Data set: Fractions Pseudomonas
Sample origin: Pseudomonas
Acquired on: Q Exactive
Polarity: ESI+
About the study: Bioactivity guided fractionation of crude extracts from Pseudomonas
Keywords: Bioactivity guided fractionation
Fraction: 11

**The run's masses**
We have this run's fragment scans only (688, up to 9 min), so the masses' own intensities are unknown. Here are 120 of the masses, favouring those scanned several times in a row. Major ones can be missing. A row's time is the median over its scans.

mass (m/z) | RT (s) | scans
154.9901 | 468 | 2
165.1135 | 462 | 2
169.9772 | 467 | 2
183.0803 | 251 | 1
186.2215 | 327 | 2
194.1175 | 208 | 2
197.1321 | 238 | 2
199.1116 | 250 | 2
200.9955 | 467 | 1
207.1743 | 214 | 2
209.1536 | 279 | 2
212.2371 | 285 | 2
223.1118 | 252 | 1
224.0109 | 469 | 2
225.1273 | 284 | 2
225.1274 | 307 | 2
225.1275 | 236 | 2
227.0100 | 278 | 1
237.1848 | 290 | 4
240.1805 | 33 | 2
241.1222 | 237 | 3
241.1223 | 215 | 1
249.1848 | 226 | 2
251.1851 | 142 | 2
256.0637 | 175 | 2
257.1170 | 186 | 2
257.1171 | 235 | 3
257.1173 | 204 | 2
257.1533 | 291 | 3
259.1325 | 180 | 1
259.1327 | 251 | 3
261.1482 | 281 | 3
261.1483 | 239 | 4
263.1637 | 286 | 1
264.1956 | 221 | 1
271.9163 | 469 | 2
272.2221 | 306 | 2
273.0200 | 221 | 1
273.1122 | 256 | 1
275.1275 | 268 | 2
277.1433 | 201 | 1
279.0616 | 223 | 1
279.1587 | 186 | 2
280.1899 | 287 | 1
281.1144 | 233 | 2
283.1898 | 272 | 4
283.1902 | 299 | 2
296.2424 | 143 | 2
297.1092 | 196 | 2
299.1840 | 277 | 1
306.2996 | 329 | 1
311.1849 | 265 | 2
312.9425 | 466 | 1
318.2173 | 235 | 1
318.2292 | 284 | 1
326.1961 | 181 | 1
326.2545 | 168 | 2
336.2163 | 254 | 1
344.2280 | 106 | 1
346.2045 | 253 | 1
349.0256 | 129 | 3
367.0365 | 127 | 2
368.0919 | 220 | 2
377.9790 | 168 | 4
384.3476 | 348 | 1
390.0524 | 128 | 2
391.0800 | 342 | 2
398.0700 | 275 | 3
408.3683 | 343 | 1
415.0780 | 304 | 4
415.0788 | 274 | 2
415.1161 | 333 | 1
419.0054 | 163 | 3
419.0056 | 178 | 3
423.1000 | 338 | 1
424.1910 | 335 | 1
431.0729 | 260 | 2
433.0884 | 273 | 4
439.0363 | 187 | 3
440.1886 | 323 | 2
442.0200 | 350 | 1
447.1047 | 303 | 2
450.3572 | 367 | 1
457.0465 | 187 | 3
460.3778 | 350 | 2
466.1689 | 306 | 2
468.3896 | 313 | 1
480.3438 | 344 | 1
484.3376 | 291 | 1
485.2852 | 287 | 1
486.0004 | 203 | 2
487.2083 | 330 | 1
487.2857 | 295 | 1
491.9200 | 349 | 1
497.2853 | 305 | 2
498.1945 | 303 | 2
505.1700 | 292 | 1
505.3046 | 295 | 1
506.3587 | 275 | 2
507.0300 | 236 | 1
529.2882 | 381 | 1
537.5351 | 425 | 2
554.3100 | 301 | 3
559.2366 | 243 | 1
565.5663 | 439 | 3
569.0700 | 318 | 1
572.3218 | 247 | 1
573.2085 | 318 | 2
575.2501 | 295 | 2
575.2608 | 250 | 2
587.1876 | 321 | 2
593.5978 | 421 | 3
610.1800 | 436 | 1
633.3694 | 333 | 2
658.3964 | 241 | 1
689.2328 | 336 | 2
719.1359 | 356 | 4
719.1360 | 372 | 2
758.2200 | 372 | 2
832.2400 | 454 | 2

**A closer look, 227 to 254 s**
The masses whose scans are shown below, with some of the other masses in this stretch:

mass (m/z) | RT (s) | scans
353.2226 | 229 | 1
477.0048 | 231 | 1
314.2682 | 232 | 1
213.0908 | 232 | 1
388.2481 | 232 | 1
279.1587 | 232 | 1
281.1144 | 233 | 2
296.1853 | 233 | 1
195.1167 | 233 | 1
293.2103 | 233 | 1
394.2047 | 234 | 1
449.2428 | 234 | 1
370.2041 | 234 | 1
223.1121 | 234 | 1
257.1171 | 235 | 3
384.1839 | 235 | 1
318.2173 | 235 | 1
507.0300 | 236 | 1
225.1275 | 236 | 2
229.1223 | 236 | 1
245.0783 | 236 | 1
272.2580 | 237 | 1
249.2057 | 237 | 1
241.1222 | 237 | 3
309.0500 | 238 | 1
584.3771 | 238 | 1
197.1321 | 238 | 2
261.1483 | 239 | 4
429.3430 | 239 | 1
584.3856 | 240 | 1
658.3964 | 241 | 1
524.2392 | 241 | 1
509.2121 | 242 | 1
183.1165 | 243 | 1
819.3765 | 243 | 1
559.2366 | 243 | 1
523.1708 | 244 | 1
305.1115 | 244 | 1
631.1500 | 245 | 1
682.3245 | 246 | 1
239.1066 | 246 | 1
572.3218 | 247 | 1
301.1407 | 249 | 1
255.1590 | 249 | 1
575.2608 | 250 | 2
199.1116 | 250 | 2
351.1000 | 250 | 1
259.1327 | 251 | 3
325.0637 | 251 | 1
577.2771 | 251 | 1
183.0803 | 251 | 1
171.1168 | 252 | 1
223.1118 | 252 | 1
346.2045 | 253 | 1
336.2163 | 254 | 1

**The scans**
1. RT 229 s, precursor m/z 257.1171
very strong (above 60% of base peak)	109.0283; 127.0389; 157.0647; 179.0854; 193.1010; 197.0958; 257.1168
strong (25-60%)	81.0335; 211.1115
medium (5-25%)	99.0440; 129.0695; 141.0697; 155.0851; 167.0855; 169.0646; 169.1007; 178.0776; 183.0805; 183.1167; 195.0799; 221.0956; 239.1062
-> Composition C16H17O3+; not identified further.

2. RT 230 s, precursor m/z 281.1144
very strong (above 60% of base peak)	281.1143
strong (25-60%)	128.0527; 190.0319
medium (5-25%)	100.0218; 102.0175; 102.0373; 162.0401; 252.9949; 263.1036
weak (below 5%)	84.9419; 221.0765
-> Precursor loses H2O to 263.1036. Ion formula probably C16H18NaO3+. This ion alone may not settle the call.

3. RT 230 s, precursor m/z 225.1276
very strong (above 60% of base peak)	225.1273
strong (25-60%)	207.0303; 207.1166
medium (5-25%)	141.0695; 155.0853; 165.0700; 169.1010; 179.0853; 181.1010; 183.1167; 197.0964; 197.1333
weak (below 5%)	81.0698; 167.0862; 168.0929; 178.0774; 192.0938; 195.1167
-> Composition C16H17O+; not identified further.

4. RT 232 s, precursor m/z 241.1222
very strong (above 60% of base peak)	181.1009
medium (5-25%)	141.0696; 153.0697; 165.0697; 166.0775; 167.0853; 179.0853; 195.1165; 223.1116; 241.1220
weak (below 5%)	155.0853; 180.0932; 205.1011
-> Assigned ions: 195.1165 C15H15+, 181.1009 C14H13+, 167.0853 C13H11+. Composition C16H17O2+; not identified further.

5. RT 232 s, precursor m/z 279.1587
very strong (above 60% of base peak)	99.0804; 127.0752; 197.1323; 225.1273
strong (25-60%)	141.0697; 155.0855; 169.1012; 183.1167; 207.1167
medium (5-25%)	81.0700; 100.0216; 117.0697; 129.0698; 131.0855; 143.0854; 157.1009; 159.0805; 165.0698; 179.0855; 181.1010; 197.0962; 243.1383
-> C16H23O4+; most likely C16H22O4 as [M+H]+. No structure assigned.

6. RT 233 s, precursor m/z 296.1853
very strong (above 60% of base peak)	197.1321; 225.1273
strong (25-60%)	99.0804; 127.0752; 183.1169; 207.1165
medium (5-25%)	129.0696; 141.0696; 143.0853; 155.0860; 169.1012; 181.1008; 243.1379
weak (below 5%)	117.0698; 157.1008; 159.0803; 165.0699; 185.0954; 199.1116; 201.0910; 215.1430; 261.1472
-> Appears at about the same time as scan 5, and together they fit one molecule, C16H22O4, as [M+H]+ there and [M+NH4]+ here. That would make the ion C16H26NO4+.

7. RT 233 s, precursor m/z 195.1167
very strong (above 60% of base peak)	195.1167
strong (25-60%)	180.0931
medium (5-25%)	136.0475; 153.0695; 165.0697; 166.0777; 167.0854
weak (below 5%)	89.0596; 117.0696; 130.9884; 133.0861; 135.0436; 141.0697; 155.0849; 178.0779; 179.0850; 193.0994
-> Assigned ions: 167.0854 C13H11+, 165.0697 C13H9+, 153.0695 C12H9+. Composition C15H15+; not identified further.

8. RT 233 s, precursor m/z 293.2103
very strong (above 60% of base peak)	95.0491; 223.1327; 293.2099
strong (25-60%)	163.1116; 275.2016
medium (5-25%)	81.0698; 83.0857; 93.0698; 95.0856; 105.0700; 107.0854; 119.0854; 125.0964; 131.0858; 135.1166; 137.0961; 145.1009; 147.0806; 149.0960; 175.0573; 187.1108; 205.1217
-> Composition C18H29O3+; not identified further.

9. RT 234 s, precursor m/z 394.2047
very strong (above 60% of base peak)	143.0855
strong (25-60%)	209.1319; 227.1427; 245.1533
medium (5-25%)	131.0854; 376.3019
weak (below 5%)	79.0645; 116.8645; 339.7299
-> Ion formula probably C21H32NO4S+.

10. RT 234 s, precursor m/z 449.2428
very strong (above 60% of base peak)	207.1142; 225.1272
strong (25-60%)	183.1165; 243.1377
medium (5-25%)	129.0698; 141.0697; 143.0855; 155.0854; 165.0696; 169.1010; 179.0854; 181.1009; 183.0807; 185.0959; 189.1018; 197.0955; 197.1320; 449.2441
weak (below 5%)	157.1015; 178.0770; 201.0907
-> Possibly a dimer of the ion at 225.1272. Low-mass fragments fit 169.1010 C13H13+, 155.0854 C12H11+, 143.0855 C11H11+, 141.0697 C11H9+, 129.0698 C10H9+. No formula scored well. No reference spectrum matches.

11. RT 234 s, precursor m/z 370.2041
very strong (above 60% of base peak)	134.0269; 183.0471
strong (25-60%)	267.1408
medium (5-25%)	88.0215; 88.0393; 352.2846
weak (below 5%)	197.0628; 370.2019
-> Fragment formulas: 183.0471 C9H11O2S+, 134.0269 C4H8NO2S+. C19H32NO4S+; most likely C19H31NO4S as [M+H]+. No structure assigned. Likely class: Carboxylic acids and derivatives.

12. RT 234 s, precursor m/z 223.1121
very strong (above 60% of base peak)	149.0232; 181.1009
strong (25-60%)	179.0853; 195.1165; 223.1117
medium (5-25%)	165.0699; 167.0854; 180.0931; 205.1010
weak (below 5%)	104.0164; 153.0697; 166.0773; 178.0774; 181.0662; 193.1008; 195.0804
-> Precursor loses H2O to 205.1010, CO to 195.1165, C2H2O to 181.1009. Composition C16H15O+; not identified further.

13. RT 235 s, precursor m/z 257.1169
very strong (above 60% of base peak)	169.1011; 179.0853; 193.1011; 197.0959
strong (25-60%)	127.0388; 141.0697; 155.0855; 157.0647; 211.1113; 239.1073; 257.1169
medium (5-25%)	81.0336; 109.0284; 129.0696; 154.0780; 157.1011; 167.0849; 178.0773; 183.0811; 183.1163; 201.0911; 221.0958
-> Composition C16H17O3+; not identified further.

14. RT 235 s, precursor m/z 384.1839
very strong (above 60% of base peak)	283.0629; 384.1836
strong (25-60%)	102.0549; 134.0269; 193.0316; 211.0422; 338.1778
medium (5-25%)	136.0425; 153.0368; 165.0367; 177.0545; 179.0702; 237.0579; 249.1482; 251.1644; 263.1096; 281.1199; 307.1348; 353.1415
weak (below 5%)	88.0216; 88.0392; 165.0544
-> Precursor loses CH5N to 353.1415, CH2O2 to 338.1778. Ion formula probably C19H30NO5S+.

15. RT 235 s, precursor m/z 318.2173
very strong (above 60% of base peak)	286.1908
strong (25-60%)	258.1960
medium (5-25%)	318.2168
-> Fragments: 286.1908 C17H24N3O+, 258.1960 C16H24N3+. C18H28N3O2+; most likely C18H27N3O2 as [M+H]+. No structure assigned.

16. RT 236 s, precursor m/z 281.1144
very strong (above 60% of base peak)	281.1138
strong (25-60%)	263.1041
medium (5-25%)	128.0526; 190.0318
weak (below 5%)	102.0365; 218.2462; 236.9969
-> Precursor loses H2O to 263.1041. Tentatively Flumecinol, CCC(O)(c1ccccc1)c1cccc(C(F)(F)F)c1 (C16H15F3O, [M+H]+).
Possible structures for C16H15F3O [M+H]+ (probability):
  Flumecinol, CCC(O)(c1ccccc1)c1cccc(C(F)(F)F)c1, p=0.69
  not listed, p=0.31

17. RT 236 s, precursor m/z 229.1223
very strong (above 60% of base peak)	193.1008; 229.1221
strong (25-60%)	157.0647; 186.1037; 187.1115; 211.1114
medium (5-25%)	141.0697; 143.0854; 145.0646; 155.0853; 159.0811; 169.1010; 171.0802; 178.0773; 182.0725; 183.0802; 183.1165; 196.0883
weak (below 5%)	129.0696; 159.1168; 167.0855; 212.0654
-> C15H17O2+; most likely C15H16O2 as [M+H]+. No structure assigned.

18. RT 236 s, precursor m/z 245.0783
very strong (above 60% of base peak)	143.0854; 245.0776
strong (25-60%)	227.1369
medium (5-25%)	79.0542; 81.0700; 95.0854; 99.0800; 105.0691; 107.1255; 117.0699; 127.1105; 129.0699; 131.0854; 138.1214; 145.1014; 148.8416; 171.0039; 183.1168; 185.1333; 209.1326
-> Fragment formulas: 143.0854 C11H11+, 131.0854 C10H11+, 129.0699 C10H9+, 117.0699 C9H9+, 81.0700 C6H9+, 79.0542 C6H7+. Ion formula probably C12H14NaO4+.

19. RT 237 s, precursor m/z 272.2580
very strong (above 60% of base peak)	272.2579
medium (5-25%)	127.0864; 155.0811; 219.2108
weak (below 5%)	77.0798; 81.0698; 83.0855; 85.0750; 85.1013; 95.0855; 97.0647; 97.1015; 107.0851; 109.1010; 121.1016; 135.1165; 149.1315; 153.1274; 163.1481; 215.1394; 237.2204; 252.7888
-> Precursor loses H2O + NH3 to 237.2204. Ion formula probably C16H34NO2+.

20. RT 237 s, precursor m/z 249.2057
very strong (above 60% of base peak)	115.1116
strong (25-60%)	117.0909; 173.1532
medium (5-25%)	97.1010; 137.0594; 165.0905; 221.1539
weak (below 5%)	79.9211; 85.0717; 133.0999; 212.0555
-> C13H29O4+; most likely C13H28O4 as [M+H]+. No structure assigned. Likely class: Organooxygen compounds.

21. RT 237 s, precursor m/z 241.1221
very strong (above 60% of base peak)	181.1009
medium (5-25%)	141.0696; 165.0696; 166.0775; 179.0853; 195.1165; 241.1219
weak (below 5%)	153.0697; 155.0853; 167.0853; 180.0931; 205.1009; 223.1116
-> Composition C16H17O2+; not identified further.

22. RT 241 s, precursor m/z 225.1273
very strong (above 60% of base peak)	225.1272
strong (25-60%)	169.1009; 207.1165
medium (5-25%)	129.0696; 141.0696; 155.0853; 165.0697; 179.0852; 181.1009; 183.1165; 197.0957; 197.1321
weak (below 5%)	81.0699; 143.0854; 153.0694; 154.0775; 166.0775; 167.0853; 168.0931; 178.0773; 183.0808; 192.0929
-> Composition C16H17O+; not identified further.

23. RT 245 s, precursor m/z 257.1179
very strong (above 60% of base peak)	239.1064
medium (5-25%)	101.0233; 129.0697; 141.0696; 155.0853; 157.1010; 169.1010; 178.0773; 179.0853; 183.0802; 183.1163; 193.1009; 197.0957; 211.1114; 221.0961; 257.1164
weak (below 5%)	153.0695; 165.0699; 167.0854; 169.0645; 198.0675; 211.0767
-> Peaks explained: 239.1064 C16H15O2+, 211.1114 C15H15O+. Composition C16H17O3+; not identified further.

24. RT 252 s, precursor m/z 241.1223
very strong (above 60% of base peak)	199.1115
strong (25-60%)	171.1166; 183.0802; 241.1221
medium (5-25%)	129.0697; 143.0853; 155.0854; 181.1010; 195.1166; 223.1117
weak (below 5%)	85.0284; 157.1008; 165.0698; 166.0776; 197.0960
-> Peaks explained: 199.1115 C14H15O+, 183.0802 C13H11O+, 171.1166 C13H15+. Composition C16H17O2+; not identified further.

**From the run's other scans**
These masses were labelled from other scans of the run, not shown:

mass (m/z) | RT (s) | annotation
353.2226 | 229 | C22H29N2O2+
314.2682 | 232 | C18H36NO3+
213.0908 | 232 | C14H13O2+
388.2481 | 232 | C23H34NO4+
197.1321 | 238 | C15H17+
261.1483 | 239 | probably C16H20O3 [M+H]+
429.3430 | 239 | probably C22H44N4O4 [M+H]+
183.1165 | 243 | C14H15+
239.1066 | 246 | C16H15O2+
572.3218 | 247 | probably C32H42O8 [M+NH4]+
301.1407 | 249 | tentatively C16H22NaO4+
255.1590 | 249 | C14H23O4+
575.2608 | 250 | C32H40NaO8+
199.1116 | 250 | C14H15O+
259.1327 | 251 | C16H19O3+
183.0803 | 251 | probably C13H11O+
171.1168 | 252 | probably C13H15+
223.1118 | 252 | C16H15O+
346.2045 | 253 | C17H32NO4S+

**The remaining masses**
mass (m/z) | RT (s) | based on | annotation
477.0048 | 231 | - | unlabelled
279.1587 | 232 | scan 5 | probably C16H22O4 [M+H]+
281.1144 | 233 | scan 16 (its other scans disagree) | tentatively Flumecinol, C16H15F3O [M+H]+
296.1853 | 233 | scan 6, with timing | probably [M+NH4]+ of the molecule that gives 279.1587 (C16H22O4)
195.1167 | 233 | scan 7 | C15H15+
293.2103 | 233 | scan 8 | C18H29O3+
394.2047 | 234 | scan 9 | tentatively C21H32NO4S+
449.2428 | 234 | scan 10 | unlabelled
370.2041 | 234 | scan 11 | probably C19H31NO4S [M+H]+
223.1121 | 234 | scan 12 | C16H15O+
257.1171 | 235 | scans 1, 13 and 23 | C16H17O3+
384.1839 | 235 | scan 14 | tentatively C19H30NO5S+
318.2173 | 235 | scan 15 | probably C18H27N3O2 [M+H]+
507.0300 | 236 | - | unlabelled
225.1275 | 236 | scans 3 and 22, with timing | probably [M+H-2H2O]+ of the molecule that gives 261.1483 (C16H20O3)
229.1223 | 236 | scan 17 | probably C15H16O2 [M+H]+
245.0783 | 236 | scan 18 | tentatively C12H14NaO4+
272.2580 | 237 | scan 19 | tentatively C16H34NO2+
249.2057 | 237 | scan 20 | probably C13H28O4 [M+H]+
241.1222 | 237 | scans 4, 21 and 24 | C16H17O2+
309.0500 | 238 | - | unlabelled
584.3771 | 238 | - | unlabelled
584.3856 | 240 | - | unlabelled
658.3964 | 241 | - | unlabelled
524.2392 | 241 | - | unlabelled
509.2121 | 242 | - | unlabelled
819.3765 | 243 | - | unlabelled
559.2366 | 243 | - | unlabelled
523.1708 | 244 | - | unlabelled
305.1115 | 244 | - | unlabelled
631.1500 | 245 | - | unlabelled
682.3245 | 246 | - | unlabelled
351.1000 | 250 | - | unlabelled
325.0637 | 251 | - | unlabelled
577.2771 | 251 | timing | probably [M+Na]+ of the molecule that gives 572.3218 (C32H42O8)
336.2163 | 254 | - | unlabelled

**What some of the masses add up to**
- At 232 s, 2 masses probably come from one molecule, C16H22O4: 279.1587 [M+H]+ and 296.1853 [M+NH4]+.
- At 239 s, 2 masses probably come from one molecule, C16H20O3: 261.1483 [M+H]+ and 225.1275 [M+H-2H2O]+.
- At 247 s, 2 masses probably come from one molecule, C32H42O8: 572.3218 [M+NH4]+ and 577.2771 [M+Na]+.